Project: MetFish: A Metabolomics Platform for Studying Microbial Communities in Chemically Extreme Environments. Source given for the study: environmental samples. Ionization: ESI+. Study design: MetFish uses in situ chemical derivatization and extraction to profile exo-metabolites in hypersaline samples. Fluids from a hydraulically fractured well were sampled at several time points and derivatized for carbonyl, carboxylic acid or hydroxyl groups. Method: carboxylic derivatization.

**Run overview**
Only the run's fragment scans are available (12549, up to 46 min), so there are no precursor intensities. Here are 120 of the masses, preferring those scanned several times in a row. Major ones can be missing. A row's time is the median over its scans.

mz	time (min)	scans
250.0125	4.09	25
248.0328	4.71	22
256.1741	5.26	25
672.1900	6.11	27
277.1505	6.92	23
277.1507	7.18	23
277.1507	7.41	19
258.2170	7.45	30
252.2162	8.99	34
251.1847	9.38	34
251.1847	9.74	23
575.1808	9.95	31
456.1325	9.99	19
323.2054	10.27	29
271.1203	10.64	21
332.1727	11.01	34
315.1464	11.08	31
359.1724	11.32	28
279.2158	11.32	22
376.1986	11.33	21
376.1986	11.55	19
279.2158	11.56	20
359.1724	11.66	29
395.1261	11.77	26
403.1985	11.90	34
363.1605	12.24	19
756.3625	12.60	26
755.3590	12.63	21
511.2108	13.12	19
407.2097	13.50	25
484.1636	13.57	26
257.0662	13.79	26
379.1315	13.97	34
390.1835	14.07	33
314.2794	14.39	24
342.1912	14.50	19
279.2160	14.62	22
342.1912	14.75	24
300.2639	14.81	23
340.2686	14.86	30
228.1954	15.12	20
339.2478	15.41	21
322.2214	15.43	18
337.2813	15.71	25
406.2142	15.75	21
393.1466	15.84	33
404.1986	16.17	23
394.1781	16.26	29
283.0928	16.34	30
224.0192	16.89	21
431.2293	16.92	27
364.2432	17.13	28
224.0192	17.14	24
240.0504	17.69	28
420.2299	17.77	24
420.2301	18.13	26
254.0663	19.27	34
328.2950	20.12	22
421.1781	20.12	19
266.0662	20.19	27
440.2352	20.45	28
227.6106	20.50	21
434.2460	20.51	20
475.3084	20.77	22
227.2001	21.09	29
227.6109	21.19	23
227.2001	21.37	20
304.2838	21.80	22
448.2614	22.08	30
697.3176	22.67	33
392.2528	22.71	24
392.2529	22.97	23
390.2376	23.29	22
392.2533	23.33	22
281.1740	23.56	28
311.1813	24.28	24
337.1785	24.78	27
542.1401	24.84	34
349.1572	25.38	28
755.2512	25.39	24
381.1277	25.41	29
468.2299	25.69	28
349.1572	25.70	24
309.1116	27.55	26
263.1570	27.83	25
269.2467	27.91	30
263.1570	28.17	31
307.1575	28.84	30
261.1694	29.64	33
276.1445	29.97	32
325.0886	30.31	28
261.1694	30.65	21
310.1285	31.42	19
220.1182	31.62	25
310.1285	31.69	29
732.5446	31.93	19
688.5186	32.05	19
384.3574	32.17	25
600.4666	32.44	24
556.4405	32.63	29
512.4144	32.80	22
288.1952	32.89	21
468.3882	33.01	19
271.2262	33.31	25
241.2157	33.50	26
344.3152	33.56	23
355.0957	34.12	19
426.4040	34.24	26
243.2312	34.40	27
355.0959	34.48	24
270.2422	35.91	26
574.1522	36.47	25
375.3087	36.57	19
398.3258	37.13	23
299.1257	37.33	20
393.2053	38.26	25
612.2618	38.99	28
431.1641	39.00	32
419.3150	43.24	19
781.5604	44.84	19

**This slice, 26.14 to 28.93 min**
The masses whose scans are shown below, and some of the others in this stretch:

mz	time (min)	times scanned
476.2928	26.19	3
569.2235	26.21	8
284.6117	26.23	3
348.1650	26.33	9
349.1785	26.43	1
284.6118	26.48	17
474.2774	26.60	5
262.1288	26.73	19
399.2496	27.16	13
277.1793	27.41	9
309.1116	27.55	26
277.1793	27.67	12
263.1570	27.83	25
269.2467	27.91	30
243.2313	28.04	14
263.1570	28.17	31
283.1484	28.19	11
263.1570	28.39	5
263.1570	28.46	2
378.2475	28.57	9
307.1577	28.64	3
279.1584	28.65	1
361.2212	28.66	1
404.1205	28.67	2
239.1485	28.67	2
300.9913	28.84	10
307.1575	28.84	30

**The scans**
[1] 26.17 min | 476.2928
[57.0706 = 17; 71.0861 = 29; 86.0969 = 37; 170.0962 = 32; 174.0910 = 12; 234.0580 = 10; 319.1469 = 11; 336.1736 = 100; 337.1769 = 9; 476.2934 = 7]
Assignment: C26H42N3O3S+; most likely C26H41N3O3S as [M+H]+. No structure assigned.

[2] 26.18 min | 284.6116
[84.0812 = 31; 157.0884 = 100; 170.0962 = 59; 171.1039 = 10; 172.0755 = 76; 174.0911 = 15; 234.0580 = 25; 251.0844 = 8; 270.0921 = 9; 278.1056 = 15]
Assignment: Low-mass fragments fit 84.0812 C5H10N+. Commonly read as 84.0812 (lysine or pipecolate immonium), though other structures fit.

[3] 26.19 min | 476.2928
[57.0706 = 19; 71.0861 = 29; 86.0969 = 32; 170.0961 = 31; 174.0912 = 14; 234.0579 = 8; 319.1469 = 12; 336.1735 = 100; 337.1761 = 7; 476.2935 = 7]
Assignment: C26H42N3O3S+; most likely C26H41N3O3S as [M+H]+. No structure assigned. Class: Naphthalenes.

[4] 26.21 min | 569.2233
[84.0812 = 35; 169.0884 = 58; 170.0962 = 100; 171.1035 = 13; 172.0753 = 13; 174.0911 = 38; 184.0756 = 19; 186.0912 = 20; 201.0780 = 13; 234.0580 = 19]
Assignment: Composition C29H37N4O4S2+; not identified further. Class: Naphthalenes.

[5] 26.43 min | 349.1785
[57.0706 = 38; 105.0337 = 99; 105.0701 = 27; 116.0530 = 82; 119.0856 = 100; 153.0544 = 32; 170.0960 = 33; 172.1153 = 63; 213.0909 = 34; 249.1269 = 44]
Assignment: Candidate ion formulas, none certain: C15H29N2O5S+ 0.19. Low-mass fragments fit 119.0856 C9H11+, 105.0701 C8H9+, 57.0706 C4H9+.

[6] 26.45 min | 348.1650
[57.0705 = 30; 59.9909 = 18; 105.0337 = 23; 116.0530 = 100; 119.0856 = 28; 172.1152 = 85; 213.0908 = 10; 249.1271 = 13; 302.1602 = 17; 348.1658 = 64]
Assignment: Candidate ion formulas, none certain: C16H30NO3S2+ 0.24. Mass differences fit CH2O2 to 302.1602. Low-mass fragments fit 119.0856 C9H11+, 57.0705 C4H9+.

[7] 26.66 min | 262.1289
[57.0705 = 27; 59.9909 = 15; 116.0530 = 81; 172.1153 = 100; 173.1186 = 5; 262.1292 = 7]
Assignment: C12H24NOS2+; most likely C12H23NOS2 as [M+H]+. No structure assigned.
Candidates for C12H23NOS2 [M+H]+, with the chance of each:
CCCCN(CCCC)C(=S)SCC(C)=O (in silico), p=15%
CCCCN(CCCC)C(=S)SCC1CO1 (in silico), p=3%
something else, p=82%

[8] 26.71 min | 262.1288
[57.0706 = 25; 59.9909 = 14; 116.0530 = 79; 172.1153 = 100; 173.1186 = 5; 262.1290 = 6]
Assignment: C12H24NOS2+; most likely C12H23NOS2 as [M+H]+. No structure assigned.
Candidates for C12H23NOS2 [M+H]+, with the chance of each:
CCCCN(CCCC)C(=S)SCC(C)=O (in silico), p=15%
CCCCN(CCCC)C(=S)SCC1CO1 (in silico), p=3%
something else, p=82%

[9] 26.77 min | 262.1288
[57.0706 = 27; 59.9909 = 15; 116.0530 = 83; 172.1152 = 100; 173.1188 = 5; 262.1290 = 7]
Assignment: C12H24NOS2+; most likely C12H23NOS2 as [M+H]+. No structure assigned.
Candidates for C12H23NOS2 [M+H]+, with the chance of each:
CCCCN(CCCC)C(=S)SCC(C)=O (in silico), p=15%
CCCCN(CCCC)C(=S)SCC1CO1 (in silico), p=3%
something else, p=82%

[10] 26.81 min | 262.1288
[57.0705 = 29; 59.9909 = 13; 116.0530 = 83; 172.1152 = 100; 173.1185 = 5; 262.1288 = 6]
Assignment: C12H24NOS2+; most likely C12H23NOS2 as [M+H]+. No structure assigned.
Candidates for C12H23NOS2 [M+H]+, with the chance of each:
CCCCN(CCCC)C(=S)SCC(C)=O (in silico), p=15%
CCCCN(CCCC)C(=S)SCC1CO1 (in silico), p=3%
something else, p=82%

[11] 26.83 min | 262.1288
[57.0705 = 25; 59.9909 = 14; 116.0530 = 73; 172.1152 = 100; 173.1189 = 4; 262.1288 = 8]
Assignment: C12H24NOS2+; most likely C12H23NOS2 as [M+H]+. No structure assigned.
Candidates for C12H23NOS2 [M+H]+, with the chance of each:
CCCCN(CCCC)C(=S)SCC(C)=O (in silico), p=15%
CCCCN(CCCC)C(=S)SCC1CO1 (in silico), p=3%
something else, p=82%

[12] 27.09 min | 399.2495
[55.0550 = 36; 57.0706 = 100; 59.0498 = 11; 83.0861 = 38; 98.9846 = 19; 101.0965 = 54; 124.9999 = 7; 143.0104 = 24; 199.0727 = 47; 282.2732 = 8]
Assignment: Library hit: Tri(butoxyethyl)phosphate; C18H39O7P; [M+H]+; CCCCOCCOP(=O)(OCCOCCCC)OCCOCCCC.

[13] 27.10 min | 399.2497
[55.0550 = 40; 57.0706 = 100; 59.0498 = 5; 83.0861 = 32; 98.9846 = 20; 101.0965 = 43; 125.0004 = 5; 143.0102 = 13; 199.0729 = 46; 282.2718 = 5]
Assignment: C18H39O7P, seen as [M+H]+. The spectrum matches Tri(butoxyethyl)phosphate, CCCCOCCOP(=O)(OCCOCCCC)OCCOCCCC (MSI level 2).

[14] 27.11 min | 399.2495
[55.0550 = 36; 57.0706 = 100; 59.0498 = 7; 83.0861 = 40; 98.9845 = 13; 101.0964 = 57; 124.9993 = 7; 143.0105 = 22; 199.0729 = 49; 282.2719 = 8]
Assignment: Tri(butoxyethyl)phosphate, C18H39O7P, [M+H]+, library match (level 2). SMILES C(C)CCOCCOP(=O)(OCCOCCCC)OCCOCCCC A positional isomer or stereoisomer could give the same spectrum. Compound class: Organic acids and derivatives > Organic phosphoric acids and derivatives.

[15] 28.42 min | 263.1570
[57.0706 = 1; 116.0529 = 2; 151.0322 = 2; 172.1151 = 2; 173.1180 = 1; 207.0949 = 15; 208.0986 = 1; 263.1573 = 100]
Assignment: Tentative composition C15H23N2S+.

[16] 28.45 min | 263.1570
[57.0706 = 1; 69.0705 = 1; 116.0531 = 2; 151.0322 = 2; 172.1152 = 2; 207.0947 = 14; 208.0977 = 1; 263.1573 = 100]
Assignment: Tentative composition C15H23N2S+.

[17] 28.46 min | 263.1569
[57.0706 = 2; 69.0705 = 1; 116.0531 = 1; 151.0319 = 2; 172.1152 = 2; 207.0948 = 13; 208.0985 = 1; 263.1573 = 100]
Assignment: Tentative composition C15H23N2S+.

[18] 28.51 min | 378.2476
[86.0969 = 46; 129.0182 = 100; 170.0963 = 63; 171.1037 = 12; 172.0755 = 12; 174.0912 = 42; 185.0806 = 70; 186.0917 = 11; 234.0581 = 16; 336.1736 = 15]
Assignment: Composition C18H36NO7+; not identified further. Class: Carboxylic acids and derivatives.

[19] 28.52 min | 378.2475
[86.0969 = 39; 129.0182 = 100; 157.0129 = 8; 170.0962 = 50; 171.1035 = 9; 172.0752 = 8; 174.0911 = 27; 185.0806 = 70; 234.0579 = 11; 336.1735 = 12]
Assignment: Composition C18H36NO7+; not identified further. Class: Carboxylic acids and derivatives.

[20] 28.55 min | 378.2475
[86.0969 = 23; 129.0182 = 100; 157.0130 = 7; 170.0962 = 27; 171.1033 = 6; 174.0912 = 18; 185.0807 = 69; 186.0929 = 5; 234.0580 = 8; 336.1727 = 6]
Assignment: Composition C18H36NO7+; not identified further. Class: Carboxylic acids and derivatives.

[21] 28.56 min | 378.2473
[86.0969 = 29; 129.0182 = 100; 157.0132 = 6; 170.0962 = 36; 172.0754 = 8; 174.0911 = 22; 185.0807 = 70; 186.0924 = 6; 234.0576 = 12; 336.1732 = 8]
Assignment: Composition C18H36NO7+; not identified further. Class: Carboxylic acids and derivatives.

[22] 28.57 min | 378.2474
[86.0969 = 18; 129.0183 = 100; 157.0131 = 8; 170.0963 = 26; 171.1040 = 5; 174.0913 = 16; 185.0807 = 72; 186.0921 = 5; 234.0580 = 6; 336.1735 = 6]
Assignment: Composition C18H36NO7+; not identified further.

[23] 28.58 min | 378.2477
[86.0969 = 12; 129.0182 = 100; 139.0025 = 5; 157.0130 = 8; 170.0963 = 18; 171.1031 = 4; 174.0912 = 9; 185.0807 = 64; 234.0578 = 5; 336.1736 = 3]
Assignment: Tributyl citrate, CCCCOC(=O)CC(O)(CC(=O)OCCCC)C(=O)OCCCC or a close isomer (C18H32O7, [M+NH4]+). Class: Carboxylic acids and derivatives.
Candidates for C18H32O7 [M+NH4]+, with the chance of each:
Tributyl citrate, CCCCOC(=O)CC(O)(CC(=O)OCCCC)C(=O)OCCCC, p=36%
dibutyl 2-(1-butylperoxyethenyl)-2-hydroxybutanedioate, C=C(OOCCCC)C(O)(CC(=O)OCCCC)C(=O)OCCCC, p=11%
tris(2-methylpropyl) 2-hydroxypropane-1,2,3-tricarboxylate, CC(C)COC(=O)CC(O)(CC(=O)OCC(C)C)C(=O)OCC(C)C, p=6%
something else, p=47%

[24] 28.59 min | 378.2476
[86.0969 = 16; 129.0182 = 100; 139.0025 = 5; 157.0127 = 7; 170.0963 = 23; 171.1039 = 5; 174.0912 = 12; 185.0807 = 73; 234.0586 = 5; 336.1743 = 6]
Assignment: Composition C18H36NO7+; not identified further. Class: Carboxylic acids and derivatives.

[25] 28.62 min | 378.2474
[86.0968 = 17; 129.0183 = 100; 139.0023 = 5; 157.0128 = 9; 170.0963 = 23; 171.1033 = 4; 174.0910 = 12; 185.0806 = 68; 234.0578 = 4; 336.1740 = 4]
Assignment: Composition C18H36NO7+; not identified further. Class: Carboxylic acids and derivatives.

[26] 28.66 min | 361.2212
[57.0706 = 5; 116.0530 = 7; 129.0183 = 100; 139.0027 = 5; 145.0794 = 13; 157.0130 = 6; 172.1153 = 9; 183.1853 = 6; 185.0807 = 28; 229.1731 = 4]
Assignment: Likely Tributyl citrate, CCCCOC(=O)CC(O)(CC(=O)OCCCC)C(=O)OCCCC or a close isomer (C18H32O7, [M+H]+). Class: Carboxylic acids and derivatives.
Candidates for C18H32O7 [M+H]+, with the chance of each:
Tributyl citrate, CCCCOC(=O)CC(O)(CC(=O)OCCCC)C(=O)OCCCC, p=48%
tris(2-methylpropyl) 2-hydroxypropane-1,2,3-tricarboxylate, CC(C)COC(=O)CC(O)(CC(=O)OCC(C)C)C(=O)OCC(C)C, p=5%
something else, p=47%

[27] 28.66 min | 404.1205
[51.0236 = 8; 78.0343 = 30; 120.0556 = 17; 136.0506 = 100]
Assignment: Candidate ion formulas, none certain: C20H19N3NaO5+ 0.13. Low-mass fragments fit 120.0556 C6H6N3+, 78.0343 C5H4N+, 51.0236 C4H3+.

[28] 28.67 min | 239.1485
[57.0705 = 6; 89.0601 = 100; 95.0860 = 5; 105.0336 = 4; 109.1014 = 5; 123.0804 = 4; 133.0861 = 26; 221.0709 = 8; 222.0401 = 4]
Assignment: [M+H]+ of C10H22O6, probably pentaethylene glycol, OCCOCCOCCOCCOCCO. Class: Organooxygen compounds.
Candidates for C10H22O6 [M+H]+, with the chance of each:
pentaethylene glycol, OCCOCCOCCOCCOCCO, p=86%
something else, p=14%

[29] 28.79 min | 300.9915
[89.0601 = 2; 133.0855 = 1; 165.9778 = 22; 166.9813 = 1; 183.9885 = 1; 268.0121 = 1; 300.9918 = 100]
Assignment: C14H9N2S3+; most likely C14H8N2S3 as [M+H]+. No structure assigned.
Candidates for C14H8N2S3 [M+H]+, with the chance of each:
2-(1,3-benzothiazol-2-ylsulfanyl)-1,3-benzothiazole, c1ccc2sc(Sc3nc4ccccc4s3)nc2c1, p=12%
1-isothiocyanato-4-(4-isothiocyanatophenyl)sulfanylbenzene, S=C=Nc1ccc(Sc2ccc(N=C=S)cc2)cc1, p=8%
something else, p=80%

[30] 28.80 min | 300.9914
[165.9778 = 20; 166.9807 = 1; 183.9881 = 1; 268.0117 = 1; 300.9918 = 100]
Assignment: C14H9N2S3+; most likely C14H8N2S3 as [M+H]+. No structure assigned.
Candidates for C14H8N2S3 [M+H]+, with the chance of each:
2-(1,3-benzothiazol-2-ylsulfanyl)-1,3-benzothiazole, c1ccc2sc(Sc3nc4ccccc4s3)nc2c1, p=19%
1-isothiocyanato-4-(4-isothiocyanatophenyl)sulfanylbenzene, S=C=Nc1ccc(Sc2ccc(N=C=S)cc2)cc1, p=6%
something else, p=75%

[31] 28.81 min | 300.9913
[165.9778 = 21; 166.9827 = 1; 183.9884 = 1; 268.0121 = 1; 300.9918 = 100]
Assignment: C14H9N2S3+; most likely C14H8N2S3 as [M+H]+. No structure assigned.
Candidates for C14H8N2S3 [M+H]+, with the chance of each:
2-(1,3-benzothiazol-2-ylsulfanyl)-1,3-benzothiazole, c1ccc2sc(Sc3nc4ccccc4s3)nc2c1, p=19%
1-isothiocyanato-4-(4-isothiocyanatophenyl)sulfanylbenzene, S=C=Nc1ccc(Sc2ccc(N=C=S)cc2)cc1, p=6%
something else, p=75%

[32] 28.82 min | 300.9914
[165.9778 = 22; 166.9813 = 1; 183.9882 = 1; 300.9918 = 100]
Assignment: C14H9N2S3+; most likely C14H8N2S3 as [M+H]+. No structure assigned.
Candidates for C14H8N2S3 [M+H]+, with the chance of each:
2-(1,3-benzothiazol-2-ylsulfanyl)-1,3-benzothiazole, c1ccc2sc(Sc3nc4ccccc4s3)nc2c1, p=19%
1-isothiocyanato-4-(4-isothiocyanatophenyl)sulfanylbenzene, S=C=Nc1ccc(Sc2ccc(N=C=S)cc2)cc1, p=6%
something else, p=75%

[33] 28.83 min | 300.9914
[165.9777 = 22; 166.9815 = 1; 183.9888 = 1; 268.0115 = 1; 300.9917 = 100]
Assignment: C14H9N2S3+; most likely C14H8N2S3 as [M+H]+. No structure assigned.
Candidates for C14H8N2S3 [M+H]+, with the chance of each:
2-(1,3-benzothiazol-2-ylsulfanyl)-1,3-benzothiazole, c1ccc2sc(Sc3nc4ccccc4s3)nc2c1, p=19%
1-isothiocyanato-4-(4-isothiocyanatophenyl)sulfanylbenzene, S=C=Nc1ccc(Sc2ccc(N=C=S)cc2)cc1, p=6%
something else, p=75%

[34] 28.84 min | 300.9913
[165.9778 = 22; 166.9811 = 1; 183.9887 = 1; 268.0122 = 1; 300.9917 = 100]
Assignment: C14H9N2S3+; most likely C14H8N2S3 as [M+H]+. No structure assigned.
Candidates for C14H8N2S3 [M+H]+, with the chance of each:
2-(1,3-benzothiazol-2-ylsulfanyl)-1,3-benzothiazole, c1ccc2sc(Sc3nc4ccccc4s3)nc2c1, p=19%
1-isothiocyanato-4-(4-isothiocyanatophenyl)sulfanylbenzene, S=C=Nc1ccc(Sc2ccc(N=C=S)cc2)cc1, p=6%
something else, p=75%

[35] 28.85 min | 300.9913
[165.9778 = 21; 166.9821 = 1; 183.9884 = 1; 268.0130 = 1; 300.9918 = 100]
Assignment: C14H9N2S3+; most likely C14H8N2S3 as [M+H]+. No structure assigned.
Candidates for C14H8N2S3 [M+H]+, with the chance of each:
2-(1,3-benzothiazol-2-ylsulfanyl)-1,3-benzothiazole, c1ccc2sc(Sc3nc4ccccc4s3)nc2c1, p=19%
1-isothiocyanato-4-(4-isothiocyanatophenyl)sulfanylbenzene, S=C=Nc1ccc(Sc2ccc(N=C=S)cc2)cc1, p=6%
something else, p=75%

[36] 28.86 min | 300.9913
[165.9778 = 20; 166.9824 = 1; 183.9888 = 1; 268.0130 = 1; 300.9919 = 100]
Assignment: C14H9N2S3+; most likely C14H8N2S3 as [M+H]+. No structure assigned.
Candidates for C14H8N2S3 [M+H]+, with the chance of each:
2-(1,3-benzothiazol-2-ylsulfanyl)-1,3-benzothiazole, c1ccc2sc(Sc3nc4ccccc4s3)nc2c1, p=19%
1-isothiocyanato-4-(4-isothiocyanatophenyl)sulfanylbenzene, S=C=Nc1ccc(Sc2ccc(N=C=S)cc2)cc1, p=6%
something else, p=75%

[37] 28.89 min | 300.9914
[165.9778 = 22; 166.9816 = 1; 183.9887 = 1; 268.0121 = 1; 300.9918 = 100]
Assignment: C14H9N2S3+; most likely C14H8N2S3 as [M+H]+. No structure assigned.
Candidates for C14H8N2S3 [M+H]+, with the chance of each:
2-(1,3-benzothiazol-2-ylsulfanyl)-1,3-benzothiazole, c1ccc2sc(Sc3nc4ccccc4s3)nc2c1, p=19%
1-isothiocyanato-4-(4-isothiocyanatophenyl)sulfanylbenzene, S=C=Nc1ccc(Sc2ccc(N=C=S)cc2)cc1, p=6%
something else, p=75%

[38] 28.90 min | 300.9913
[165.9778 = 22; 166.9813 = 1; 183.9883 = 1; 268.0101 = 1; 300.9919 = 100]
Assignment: C14H9N2S3+; most likely C14H8N2S3 as [M+H]+. No structure assigned.
Candidates for C14H8N2S3 [M+H]+, with the chance of each:
2-(1,3-benzothiazol-2-ylsulfanyl)-1,3-benzothiazole, c1ccc2sc(Sc3nc4ccccc4s3)nc2c1, p=19%
1-isothiocyanato-4-(4-isothiocyanatophenyl)sulfanylbenzene, S=C=Nc1ccc(Sc2ccc(N=C=S)cc2)cc1, p=6%
something else, p=75%

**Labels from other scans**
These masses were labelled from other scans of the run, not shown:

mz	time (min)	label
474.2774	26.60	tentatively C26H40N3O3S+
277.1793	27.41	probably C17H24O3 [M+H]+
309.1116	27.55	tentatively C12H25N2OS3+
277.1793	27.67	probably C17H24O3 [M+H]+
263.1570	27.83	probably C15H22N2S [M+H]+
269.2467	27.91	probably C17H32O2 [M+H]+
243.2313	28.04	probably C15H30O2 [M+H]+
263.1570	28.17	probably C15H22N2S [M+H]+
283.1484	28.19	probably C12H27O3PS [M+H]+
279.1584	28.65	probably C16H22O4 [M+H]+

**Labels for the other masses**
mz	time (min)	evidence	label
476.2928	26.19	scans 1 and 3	probably C26H41N3O3S [M+H]+
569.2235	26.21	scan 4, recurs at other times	C29H37N4O4S2+ (perhaps background, or a peak's tail)
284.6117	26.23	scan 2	no label
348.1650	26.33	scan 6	no label
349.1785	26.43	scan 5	no label
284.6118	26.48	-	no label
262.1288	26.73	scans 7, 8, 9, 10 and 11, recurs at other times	probably C12H23NOS2 [M+H]+ (perhaps background, or a peak's tail)
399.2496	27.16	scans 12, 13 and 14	putatively Tri(butoxyethyl)phosphate, C18H39O7P [M+H]+, usually a lab contaminant
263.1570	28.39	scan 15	tentatively C15H23N2S+
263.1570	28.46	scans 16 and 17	tentatively C15H23N2S+
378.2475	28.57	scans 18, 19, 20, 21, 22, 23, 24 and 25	Tributyl citrate or an isomer, C18H32O7 [M+NH4]+, usually a lab contaminant
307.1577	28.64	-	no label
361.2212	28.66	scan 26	likely Tributyl citrate or an isomer, C18H32O7 [M+H]+, usually a lab contaminant
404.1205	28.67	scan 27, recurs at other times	no label (perhaps background, or a peak's tail)
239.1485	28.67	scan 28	likely pentaethylene glycol, C10H22O6 [M+H]+, usually a lab contaminant
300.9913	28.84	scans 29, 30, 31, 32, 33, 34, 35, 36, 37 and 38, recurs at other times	probably C14H8N2S3 [M+H]+ (perhaps background, or a peak's tail)
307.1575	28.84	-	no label